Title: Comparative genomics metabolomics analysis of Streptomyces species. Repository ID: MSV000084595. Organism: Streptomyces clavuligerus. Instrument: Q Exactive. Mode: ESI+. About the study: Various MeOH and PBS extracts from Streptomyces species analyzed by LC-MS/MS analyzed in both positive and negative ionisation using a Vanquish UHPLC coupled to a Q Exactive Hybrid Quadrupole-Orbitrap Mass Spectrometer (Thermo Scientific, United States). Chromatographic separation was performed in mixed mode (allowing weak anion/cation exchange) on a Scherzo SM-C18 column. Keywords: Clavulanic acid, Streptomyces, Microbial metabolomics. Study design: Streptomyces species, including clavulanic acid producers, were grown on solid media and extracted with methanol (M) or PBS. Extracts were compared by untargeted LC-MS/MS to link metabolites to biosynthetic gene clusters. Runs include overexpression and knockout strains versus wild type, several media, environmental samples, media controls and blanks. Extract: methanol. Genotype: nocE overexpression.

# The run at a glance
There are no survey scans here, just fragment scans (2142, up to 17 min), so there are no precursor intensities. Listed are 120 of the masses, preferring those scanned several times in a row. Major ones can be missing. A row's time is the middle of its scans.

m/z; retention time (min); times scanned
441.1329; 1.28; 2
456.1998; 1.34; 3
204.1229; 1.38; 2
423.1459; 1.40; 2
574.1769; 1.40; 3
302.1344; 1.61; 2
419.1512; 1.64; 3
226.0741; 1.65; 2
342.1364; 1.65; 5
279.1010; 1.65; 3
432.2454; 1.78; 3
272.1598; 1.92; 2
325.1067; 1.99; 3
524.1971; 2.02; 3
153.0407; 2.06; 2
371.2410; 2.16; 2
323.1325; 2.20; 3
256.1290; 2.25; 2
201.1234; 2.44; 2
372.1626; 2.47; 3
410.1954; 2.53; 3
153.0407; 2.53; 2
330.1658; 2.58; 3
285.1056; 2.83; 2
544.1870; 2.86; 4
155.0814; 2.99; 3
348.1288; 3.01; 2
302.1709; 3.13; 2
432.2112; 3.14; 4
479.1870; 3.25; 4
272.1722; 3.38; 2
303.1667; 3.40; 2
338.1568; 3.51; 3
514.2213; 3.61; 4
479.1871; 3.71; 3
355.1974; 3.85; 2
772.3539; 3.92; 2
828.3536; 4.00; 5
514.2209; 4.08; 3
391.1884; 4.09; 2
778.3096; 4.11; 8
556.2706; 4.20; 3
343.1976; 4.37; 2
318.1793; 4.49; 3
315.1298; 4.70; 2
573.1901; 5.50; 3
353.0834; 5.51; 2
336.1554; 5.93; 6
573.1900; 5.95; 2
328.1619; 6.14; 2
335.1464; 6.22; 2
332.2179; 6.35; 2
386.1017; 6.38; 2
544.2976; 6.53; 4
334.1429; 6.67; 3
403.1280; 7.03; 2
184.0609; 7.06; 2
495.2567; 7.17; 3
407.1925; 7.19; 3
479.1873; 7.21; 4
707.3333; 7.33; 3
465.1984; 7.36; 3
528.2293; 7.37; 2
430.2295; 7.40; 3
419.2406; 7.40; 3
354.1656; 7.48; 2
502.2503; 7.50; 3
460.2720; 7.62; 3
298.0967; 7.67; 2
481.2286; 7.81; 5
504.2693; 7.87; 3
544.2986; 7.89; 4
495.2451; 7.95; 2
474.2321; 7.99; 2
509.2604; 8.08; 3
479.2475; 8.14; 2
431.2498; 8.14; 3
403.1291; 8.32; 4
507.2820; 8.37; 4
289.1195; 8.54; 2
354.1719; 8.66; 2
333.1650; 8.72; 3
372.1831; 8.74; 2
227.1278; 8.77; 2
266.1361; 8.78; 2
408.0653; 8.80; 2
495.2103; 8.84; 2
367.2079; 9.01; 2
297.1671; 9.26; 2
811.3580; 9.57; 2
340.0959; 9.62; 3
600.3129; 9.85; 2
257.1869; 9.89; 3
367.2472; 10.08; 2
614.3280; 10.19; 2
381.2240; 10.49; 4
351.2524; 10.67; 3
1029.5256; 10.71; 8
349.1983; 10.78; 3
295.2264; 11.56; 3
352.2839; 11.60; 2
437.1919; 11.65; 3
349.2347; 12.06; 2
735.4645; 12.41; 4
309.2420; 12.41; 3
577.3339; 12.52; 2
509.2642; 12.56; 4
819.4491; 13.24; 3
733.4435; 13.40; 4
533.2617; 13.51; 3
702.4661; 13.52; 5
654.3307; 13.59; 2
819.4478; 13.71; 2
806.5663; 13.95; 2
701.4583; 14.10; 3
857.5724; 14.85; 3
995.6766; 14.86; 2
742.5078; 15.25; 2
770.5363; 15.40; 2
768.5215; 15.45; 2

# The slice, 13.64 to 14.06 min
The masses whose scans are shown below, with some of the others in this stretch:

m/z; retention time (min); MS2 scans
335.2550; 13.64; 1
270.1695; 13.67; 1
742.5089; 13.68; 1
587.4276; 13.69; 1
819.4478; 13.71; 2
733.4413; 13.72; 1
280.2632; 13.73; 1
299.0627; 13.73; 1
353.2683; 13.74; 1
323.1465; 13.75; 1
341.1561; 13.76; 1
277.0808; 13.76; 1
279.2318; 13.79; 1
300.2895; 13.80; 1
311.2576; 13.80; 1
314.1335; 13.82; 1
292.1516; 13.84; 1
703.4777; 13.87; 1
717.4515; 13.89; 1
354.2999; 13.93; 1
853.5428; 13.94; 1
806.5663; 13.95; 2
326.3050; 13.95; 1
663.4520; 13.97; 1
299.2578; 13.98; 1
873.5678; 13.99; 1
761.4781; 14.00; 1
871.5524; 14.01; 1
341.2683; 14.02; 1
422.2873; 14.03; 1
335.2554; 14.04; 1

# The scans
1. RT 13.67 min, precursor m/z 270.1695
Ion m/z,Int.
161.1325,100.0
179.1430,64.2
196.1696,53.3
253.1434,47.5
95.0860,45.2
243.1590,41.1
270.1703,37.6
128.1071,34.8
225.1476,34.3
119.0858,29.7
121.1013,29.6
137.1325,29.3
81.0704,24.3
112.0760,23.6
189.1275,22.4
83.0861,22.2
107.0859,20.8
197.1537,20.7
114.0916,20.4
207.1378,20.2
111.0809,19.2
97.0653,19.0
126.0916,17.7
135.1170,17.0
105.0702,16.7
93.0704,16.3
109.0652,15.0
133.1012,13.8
Ion formula C14H24NO4+; adduct and structure open.
Fragment ions:
  270.1703 = C14H24NO4+ precursor
  253.1434 = C14H21O4+ (NH3 lost)
  243.1590 = C13H23O4+ (HCN lost)
  207.1378 = C13H19O2+ (CH5NO2 lost)
  197.1537 = C12H21O2+ (C2H3NO2 lost)
  196.1696 = C12H22NO+ (C2H2O3 lost)
  189.1275 = C13H17O+
  179.1430 = C12H19O+ (C2H5NO3 lost)
  161.1325 = C12H17+
  137.1325 = C10H17+
  135.1170 = C10H15+
  133.1012 = C10H13+
  121.1013 = C9H13+
  119.0858 = C9H11+
  111.0809 = C7H11O+
  109.0652 = C7H9O+
  107.0859 = C8H11+
  105.0702 = C8H9+
  97.0653 = C6H9O+
  95.0860 = C7H11+
  93.0704 = C7H9+
  83.0861 = C6H11+
  81.0704 = C6H9+

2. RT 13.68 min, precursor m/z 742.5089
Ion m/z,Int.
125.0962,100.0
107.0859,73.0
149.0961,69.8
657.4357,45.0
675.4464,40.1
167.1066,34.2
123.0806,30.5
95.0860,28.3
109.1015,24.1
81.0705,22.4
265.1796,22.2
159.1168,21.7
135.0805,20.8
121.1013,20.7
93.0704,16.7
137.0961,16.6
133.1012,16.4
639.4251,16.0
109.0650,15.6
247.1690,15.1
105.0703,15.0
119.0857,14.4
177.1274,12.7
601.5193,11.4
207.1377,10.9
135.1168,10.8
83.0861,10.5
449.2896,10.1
[M+NH4]+ of C40H68O11; best candidate, uncertain: Nigericin, COC1CC(CC2CCC(C)C(C(C)C(=O)O)O2)OC2(OC(C)(C3CCC(C)(C4OC(C5OC(O)(CO)C(C)CC5C)CC4C)O3)CC2C)C1C.
Fragment ions:
  675.4464 = C39H63O9+
  657.4357 = C39H61O8+
  639.4251 = C39H59O7+
  601.5193 = C39H69O4+
  449.2896 = C26H41O6+
  265.1796 = C16H25O3+
  247.1690 = C16H23O2+
  207.1377 = C13H19O2+
  177.1274 = C12H17O+
  167.1066 = C10H15O2+
  159.1168 = C12H15+
  149.0961 = C10H13O+
  137.0961 = C9H13O+
  135.1168 = C10H15+
  135.0805 = C9H11O+
  133.1012 = C10H13+
  125.0962 = C8H13O+
  123.0806 = C8H11O+
  121.1013 = C9H13+
  119.0857 = C9H11+
  109.1015 = C8H13+
  109.0650 = C7H9O+
  107.0859 = C8H11+
  105.0703 = C8H9+
  95.0860 = C7H11+
  93.0704 = C7H9+
  83.0861 = C6H11+
  81.0705 = C6H9+
Ranked candidates for C40H68O11 [M+NH4]+:
  Nigericin, COC1CC(CC2CCC(C)C(C(C)C(=O)O)O2)OC2(OC(C)(C3CCC(C)(C4OC(C5OC(O)(CO)C(C)CC5C)CC4C)O3)CC2C)C1C 0.52
  Abierixin, COC1CC(CC(O)CCC(C)C=C(C)C(=O)O)OC2(OC(C)(C3CCC(C)(C4OC(C5OC(O)(CO)C(C)CC5C)CC4C)O3)CC2C)C1C 0.12
  CC1CC(C)C(O)(CO)OC1C1CC(C)C(C2(C)CCC(C3(C)CC(C)C4(OC(CC5CCC(C)C(C(C)C(=O)O)O5)CC(CO)C4C)O3)O2)O1 0.04
  not listed 0.32

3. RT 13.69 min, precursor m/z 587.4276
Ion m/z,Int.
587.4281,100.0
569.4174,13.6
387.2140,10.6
Ion formula probably C34H60NaO6+.
Fragment ions:
  587.4281 = C34H60NaO6+ precursor
  569.4174 = C34H58NaO5+ (H2O lost)
  387.2140 = C21H32NaO5+

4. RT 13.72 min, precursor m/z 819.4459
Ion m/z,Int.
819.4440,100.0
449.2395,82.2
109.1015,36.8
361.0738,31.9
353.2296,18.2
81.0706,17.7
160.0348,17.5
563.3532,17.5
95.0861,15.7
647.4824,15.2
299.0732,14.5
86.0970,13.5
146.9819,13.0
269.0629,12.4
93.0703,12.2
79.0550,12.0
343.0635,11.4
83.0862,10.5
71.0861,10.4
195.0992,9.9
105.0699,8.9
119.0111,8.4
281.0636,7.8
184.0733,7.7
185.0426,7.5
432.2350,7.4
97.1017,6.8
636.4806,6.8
By mass alone: 109.1015 C8H13+, 105.0699 C8H9+, 97.1017 C7H13+, 95.0861 C7H11+, 93.0703 C7H9+, 86.0970 C5H12N+, 83.0862 C6H11+, 81.0706 C6H9+, 71.0861 C5H11+.

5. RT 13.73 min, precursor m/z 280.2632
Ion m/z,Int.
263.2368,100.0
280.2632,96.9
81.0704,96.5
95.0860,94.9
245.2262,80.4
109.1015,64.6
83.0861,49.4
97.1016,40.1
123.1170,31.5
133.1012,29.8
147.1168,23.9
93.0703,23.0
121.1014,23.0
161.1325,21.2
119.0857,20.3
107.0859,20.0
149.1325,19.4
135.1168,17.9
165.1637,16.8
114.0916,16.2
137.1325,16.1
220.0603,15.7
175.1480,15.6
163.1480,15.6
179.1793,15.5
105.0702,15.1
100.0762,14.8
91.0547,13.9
Ion formula C18H34NO+; adduct and structure open. Likely class: Fatty Acyls.
Fragment ions:
  280.2632 = C18H34NO+ precursor
  263.2368 = C18H31O+ (NH3 lost)
  245.2262 = C18H29+ (H2O + NH3 lost)
  179.1793 = C13H23+
  165.1637 = C12H21+
  163.1480 = C12H19+
  149.1325 = C11H17+
  147.1168 = C11H15+
  137.1325 = C10H17+
  135.1168 = C10H15+
  133.1012 = C10H13+
  123.1170 = C9H15+
  121.1014 = C9H13+
  119.0857 = C9H11+
  114.0916 = C6H12NO+
  109.1015 = C8H13+
  107.0859 = C8H11+
  105.0702 = C8H9+
  100.0762 = C5H10NO+
  97.1016 = C7H13+
  95.0860 = C7H11+
  93.0703 = C7H9+
  91.0547 = C7H7+
  83.0861 = C6H11+
  81.0704 = C6H9+

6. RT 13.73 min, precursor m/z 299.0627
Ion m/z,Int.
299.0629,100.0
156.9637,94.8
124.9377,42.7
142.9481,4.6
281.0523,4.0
Reads as inorganic or metal-containing ion.

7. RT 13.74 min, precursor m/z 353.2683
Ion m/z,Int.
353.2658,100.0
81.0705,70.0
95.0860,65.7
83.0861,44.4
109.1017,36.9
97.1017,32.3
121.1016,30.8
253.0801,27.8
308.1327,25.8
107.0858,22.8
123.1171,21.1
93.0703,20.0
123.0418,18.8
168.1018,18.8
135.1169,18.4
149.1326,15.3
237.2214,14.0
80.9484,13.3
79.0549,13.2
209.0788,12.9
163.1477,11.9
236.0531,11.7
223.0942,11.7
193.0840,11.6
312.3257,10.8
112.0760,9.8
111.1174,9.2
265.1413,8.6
By mass alone: 149.1326 C11H17+, 135.1169 C10H15+, 123.1171 C9H15+, 121.1016 C9H13+, 112.0760 C6H10NO+, 111.1174 C8H15+, 109.1017 C8H13+, 107.0858 C8H11+, 97.1017 C7H13+, 95.0860 C7H11+, 93.0703 C7H9+, 83.0861 C6H11+, 81.0705 C6H9+, 79.0549 C6H7+.

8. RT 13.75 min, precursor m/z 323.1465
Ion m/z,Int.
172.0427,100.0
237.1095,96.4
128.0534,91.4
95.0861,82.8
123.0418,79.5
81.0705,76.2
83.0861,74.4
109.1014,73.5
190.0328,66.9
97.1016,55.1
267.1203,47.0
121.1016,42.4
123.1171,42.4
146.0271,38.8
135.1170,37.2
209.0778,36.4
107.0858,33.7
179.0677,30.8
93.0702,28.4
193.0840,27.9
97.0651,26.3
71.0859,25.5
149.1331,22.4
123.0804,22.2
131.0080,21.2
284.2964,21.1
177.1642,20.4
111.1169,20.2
By mass alone: 149.1331 C11H17+, 135.1170 C10H15+, 123.1171 C9H15+, 123.0804 C8H11O+, 121.1016 C9H13+, 111.1169 C8H15+, 109.1014 C8H13+, 107.0858 C8H11+, 97.1016 C7H13+, 97.0651 C6H9O+, 95.0861 C7H11+, 93.0702 C7H9+, 83.0861 C6H11+, 81.0705 C6H9+, 71.0859 C5H11+.

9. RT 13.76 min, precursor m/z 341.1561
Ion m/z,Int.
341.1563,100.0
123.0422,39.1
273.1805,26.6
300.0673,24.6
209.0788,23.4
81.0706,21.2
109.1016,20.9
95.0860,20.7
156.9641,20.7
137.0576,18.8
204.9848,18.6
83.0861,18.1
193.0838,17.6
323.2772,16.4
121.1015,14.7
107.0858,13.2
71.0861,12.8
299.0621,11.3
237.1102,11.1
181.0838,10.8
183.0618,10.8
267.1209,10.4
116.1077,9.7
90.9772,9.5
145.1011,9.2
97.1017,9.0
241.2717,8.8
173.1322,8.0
By mass alone: 145.1011 C11H13+, 121.1015 C9H13+, 116.1077 C6H14NO+, 109.1016 C8H13+, 107.0858 C8H11+, 97.1017 C7H13+, 95.0860 C7H11+, 83.0861 C6H11+, 71.0861 C5H11+.

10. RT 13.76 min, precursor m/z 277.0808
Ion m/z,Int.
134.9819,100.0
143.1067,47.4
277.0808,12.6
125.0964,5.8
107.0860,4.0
Ion C9H19NaO6P+, likely [M+Na]+ of C9H19O6P; structure open.
Fragment ions:
  277.0808 = C9H19NaO6P+ precursor
  143.1067 = C8H15O2+
  134.9819 = CH5NaO4P+
  125.0964 = C8H13O+
  107.0860 = C8H11+

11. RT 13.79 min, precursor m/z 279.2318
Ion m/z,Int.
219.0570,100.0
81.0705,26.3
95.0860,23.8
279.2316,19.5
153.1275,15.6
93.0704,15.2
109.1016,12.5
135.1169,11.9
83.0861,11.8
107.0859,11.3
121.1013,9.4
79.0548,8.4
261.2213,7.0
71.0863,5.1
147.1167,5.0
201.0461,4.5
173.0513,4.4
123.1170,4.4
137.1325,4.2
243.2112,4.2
Ion formula C18H31O2+; adduct and structure open.
Fragment ions:
  279.2316 = C18H31O2+ precursor
  261.2213 = C18H29O+ (H2O lost)
  243.2112 = C18H27+ (2 H2O lost)
  153.1275 = C10H17O+
  147.1167 = C11H15+
  137.1325 = C10H17+
  135.1169 = C10H15+
  123.1170 = C9H15+
  121.1013 = C9H13+
  109.1016 = C8H13+
  107.0859 = C8H11+
  95.0860 = C7H11+
  93.0704 = C7H9+
  83.0861 = C6H11+
  81.0705 = C6H9+
  79.0548 = C6H7+
  71.0863 = C5H11+

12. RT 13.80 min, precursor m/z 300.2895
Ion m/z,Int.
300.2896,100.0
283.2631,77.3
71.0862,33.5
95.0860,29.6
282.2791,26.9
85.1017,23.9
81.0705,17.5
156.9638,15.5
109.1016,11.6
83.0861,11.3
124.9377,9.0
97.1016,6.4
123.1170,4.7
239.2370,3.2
Likely Palmitoylethanolamide, CCCCCCCCCCCCCCCC(=O)NCCO or a close isomer (C18H37NO2, [M+H]+). Likely class: Organonitrogen compounds.
Fragment ions:
  300.2896 = C18H38NO2+ precursor
  283.2631 = C18H35O2+ (NH3 lost)
  282.2791 = C18H36NO+ (H2O lost)
  239.2370 = C16H31O+ (C2H7NO lost)
  123.1170 = C9H15+
  109.1016 = C8H13+
  97.1016 = C7H13+
  95.0860 = C7H11+
  85.1017 = C6H13+
  83.0861 = C6H11+
  81.0705 = C6H9+
  71.0862 = C5H11+

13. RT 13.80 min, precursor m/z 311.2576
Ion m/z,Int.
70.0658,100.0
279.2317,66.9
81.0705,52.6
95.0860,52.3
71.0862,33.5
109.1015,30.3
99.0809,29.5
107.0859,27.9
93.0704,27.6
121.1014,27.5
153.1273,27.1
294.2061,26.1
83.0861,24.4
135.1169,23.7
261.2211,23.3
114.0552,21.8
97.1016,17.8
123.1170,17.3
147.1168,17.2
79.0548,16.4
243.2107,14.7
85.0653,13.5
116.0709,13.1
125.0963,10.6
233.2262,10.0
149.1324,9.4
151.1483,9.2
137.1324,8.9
Mass differences fit CH4O to 279.2317. By mass alone: 153.1273 C10H17O+, 151.1483 C11H19+, 149.1324 C11H17+, 137.1324 C10H17+, 135.1169 C10H15+, 125.0963 C8H13O+, 123.1170 C9H15+, 121.1014 C9H13+, 109.1015 C8H13+, 107.0859 C8H11+, 99.0809 C6H11O+, 97.1016 C7H13+, 95.0860 C7H11+, 93.0704 C7H9+, 85.0653 C5H9O+, 83.0861 C6H11+, 81.0705 C6H9+, 79.0548 C6H7+, 71.0862 C5H11+, 70.0658 C4H8N+. Possible markers: 70.0658 (proline immonium).

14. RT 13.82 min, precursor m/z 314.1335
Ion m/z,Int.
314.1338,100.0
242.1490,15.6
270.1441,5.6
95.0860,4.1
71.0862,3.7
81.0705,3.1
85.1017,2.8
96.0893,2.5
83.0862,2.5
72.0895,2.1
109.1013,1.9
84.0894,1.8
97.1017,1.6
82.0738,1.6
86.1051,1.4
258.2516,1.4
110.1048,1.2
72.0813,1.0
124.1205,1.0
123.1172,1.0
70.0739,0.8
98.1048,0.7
Mass differences fit CO2 to 270.1441. By mass alone: 109.1013 C8H13+, 97.1017 C7H13+, 95.0860 C7H11+, 85.1017 C6H13+, 83.0862 C6H11+, 81.0705 C6H9+, 72.0813 C4H10N+, 71.0862 C5H11+.

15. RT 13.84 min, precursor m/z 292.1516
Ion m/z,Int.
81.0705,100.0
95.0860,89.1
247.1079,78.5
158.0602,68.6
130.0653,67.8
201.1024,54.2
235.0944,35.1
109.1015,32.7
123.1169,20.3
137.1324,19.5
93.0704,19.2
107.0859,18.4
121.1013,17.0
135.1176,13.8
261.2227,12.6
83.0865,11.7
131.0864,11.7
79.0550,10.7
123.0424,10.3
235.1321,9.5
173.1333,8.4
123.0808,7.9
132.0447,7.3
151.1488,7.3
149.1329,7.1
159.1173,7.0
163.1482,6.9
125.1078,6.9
Ion formula C14H23NNaO4+; adduct and structure open. This ion alone may not settle the call.
Fragment ions:
  235.0944 = C11H16NaO4+ (C3H7N lost)
  173.1333 = C13H17+
  163.1482 = C12H19+
  159.1173 = C12H15+
  158.0602 = C10H8NO+
  151.1488 = C11H19+
  149.1329 = C11H17+
  137.1324 = C10H17+
  135.1176 = C10H15+
  132.0447 = C8H6NO+
  131.0864 = C10H11+
  130.0653 = C9H8N+
  123.1169 = C9H15+
  123.0808 = C8H11O+
  123.0424 = C5H8NaO2+
  121.1013 = C9H13+
  109.1015 = C8H13+
  107.0859 = C8H11+
  95.0860 = C7H11+
  93.0704 = C7H9+
  83.0865 = C6H11+
  81.0705 = C6H9+
  79.0550 = C6H7+

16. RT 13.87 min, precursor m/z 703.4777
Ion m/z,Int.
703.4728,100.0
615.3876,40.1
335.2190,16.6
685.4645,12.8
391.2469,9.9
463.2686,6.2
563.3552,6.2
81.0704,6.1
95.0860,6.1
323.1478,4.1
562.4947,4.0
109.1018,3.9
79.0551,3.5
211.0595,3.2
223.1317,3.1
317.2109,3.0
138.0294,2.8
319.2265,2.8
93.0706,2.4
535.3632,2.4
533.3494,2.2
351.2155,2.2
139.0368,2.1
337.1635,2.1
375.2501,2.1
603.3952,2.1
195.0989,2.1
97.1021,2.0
By mass alone: 109.1018 C8H13+, 95.0860 C7H11+, 93.0706 C7H9+, 81.0704 C6H9+.

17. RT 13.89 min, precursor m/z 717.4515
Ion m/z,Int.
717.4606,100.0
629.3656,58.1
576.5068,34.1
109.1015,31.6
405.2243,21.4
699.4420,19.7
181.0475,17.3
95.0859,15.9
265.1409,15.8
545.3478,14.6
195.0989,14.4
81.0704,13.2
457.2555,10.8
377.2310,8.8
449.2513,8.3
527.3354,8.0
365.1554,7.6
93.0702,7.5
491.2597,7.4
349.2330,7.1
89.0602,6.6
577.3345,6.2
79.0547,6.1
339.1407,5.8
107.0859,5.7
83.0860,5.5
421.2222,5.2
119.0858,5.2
Ion formula probably C39H66NaO10+. This ion alone may not settle the call.
Fragment ions:
  717.4606 = C39H66NaO10+ precursor
  629.3656 = C34H54NaO9+ (C5H12O lost)
  577.3345 = C30H50NaO9+
  527.3354 = C30H48NaO6+
  457.2555 = C25H38NaO6+
  449.2513 = C23H38NaO7+
  421.2222 = C23H33O7+
  405.2243 = C21H34NaO6+
  377.2310 = C20H34NaO5+
  265.1409 = C13H22NaO4+
  195.0989 = C9H16NaO3+
  181.0475 = C7H10NaO4+
  119.0858 = C9H11+
  109.1015 = C8H13+
  107.0859 = C8H11+
  95.0859 = C7H11+
  93.0702 = C7H9+
  83.0860 = C6H11+
  81.0704 = C6H9+
  79.0547 = C6H7+

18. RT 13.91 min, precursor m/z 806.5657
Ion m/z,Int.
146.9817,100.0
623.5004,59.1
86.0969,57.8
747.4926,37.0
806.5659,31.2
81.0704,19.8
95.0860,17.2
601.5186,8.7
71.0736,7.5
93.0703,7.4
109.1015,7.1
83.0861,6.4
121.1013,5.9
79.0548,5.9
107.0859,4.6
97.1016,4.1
Ion C44H82NNaO8P+, likely [M+Na]+ of C44H82NO8P; structure open. Likely class: Glycerophospholipids.
Fragment ions:
  806.5659 = C44H82NNaO8P+ precursor
  747.4926 = C41H73NaO8P+ (C3H9N lost)
  146.9817 = C2H5NaO4P+
  121.1013 = C9H13+
  109.1015 = C8H13+
  107.0859 = C8H11+
  97.1016 = C7H13+
  95.0860 = C7H11+
  93.0703 = C7H9+
  86.0969 = C5H12N+
  83.0861 = C6H11+
  81.0704 = C6H9+
  79.0548 = C6H7+

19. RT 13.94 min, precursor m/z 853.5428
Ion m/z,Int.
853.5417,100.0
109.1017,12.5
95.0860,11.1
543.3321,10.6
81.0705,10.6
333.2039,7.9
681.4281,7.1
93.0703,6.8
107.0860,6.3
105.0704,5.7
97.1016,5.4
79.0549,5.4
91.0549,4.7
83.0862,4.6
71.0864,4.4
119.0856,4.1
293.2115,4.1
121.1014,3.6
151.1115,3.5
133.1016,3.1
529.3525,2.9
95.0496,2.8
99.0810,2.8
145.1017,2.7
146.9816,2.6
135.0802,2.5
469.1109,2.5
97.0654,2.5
By mass alone: 145.1017 C11H13+, 135.0802 C9H11O+, 133.1016 C10H13+, 121.1014 C9H13+, 119.0856 C9H11+, 109.1017 C8H13+, 107.0860 C8H11+, 105.0704 C8H9+, 99.0810 C6H11O+, 97.1016 C7H13+, 97.0654 C6H9O+, 95.0860 C7H11+, 95.0496 C6H7O+, 93.0703 C7H9+, 91.0549 C7H7+, 83.0862 C6H11+, 81.0705 C6H9+, 79.0549 C6H7+. Possible markers: 91.0549 (benzyl or tropylium).

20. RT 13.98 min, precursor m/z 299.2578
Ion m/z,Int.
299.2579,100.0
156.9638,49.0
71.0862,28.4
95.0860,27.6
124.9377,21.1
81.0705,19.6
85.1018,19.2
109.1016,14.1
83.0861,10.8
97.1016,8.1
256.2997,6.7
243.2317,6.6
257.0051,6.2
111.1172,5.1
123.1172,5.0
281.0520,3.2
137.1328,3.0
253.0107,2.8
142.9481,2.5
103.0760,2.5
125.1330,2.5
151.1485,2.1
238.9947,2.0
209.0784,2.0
Ion formula C18H35O3+; adduct and structure open. Likely class: Glycerolipids.
Fragment ions:
  299.2579 = C18H35O3+ precursor
  243.2317 = C15H31O2+ (C3H4O lost)
  151.1485 = C11H19+
  137.1328 = C10H17+
  125.1330 = C9H17+
  123.1172 = C9H15+
  111.1172 = C8H15+
  109.1016 = C8H13+
  103.0760 = C5H11O2+
  97.1016 = C7H13+
  95.0860 = C7H11+
  85.1018 = C6H13+
  83.0861 = C6H11+
  81.0705 = C6H9+
  71.0862 = C5H11+

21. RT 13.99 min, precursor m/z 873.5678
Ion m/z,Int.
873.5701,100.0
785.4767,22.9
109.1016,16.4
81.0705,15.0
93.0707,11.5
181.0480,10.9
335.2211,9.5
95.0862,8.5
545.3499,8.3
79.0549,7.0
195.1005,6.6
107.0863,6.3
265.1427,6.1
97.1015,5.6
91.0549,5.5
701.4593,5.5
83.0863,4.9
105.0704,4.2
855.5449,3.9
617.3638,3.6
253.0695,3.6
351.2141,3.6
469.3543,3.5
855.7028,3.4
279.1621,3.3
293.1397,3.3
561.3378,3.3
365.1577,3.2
By mass alone: 109.1016 C8H13+, 105.0704 C8H9+, 97.1015 C7H13+, 95.0862 C7H11+, 91.0549 C7H7+, 81.0705 C6H9+, 79.0549 C6H7+. Possible markers: 91.0549 (benzyl or tropylium).

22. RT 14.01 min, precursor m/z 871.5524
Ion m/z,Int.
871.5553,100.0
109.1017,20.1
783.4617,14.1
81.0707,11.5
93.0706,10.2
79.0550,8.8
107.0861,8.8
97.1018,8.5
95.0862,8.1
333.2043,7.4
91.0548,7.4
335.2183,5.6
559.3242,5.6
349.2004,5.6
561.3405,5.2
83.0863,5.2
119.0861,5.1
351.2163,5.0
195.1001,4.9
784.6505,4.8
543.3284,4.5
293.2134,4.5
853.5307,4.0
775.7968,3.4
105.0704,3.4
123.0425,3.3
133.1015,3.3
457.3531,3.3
By mass alone: 133.1015 C10H13+, 119.0861 C9H11+, 109.1017 C8H13+, 107.0861 C8H11+, 105.0704 C8H9+, 97.1018 C7H13+, 95.0862 C7H11+, 91.0548 C7H7+. Possible markers: 91.0548 (benzyl or tropylium).

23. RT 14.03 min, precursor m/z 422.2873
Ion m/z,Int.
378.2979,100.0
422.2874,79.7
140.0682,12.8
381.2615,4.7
Ion formula probably C22H41NNaO5+.
Fragment ions:
  422.2874 = C22H41NNaO5+ precursor
  381.2615 = C20H38NaO5+ (C2H3N lost)
  378.2979 = C21H41NNaO3+ (CO2 lost)
  140.0682 = C5H11NNaO2+

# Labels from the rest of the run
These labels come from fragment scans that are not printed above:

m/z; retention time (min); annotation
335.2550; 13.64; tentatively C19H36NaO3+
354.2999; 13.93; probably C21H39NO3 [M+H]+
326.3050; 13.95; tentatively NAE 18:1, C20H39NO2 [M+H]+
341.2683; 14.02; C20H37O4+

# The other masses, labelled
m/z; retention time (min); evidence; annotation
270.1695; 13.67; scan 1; C14H24NO4+
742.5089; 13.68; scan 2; tentatively Nigericin, C40H68O11 [M+NH4]+
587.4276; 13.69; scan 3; tentatively C34H60NaO6+
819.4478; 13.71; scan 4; not assigned
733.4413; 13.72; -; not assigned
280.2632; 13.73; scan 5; C18H34NO+
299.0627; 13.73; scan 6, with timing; probably [M+2Na-H]+ of the molecule that gives 277.0808 (C9H19O6P)
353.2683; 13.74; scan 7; not assigned
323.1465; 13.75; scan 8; not assigned
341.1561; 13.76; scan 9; not assigned
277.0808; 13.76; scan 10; probably C9H19O6P [M+Na]+
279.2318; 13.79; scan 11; C18H31O2+
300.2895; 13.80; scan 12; likely Palmitoylethanolamide or an isomer, C18H37NO2 [M+H]+
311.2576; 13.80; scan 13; not assigned
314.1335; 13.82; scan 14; not assigned
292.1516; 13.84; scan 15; probably C14H23NNaO4+
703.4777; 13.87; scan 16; not assigned
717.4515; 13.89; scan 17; tentatively C39H66NaO10+
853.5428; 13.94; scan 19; not assigned
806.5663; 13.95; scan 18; probably C44H82NO8P [M+Na]+
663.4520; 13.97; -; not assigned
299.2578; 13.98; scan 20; C18H35O3+
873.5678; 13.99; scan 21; not assigned
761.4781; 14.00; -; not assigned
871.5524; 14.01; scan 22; not assigned
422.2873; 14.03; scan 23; tentatively C22H41NNaO5+
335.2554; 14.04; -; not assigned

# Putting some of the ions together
- At 13.76 min, 2 masses probably come from one molecule, C9H19O6P: 277.0808 [M+Na]+ and 299.0627 [M+2Na-H]+.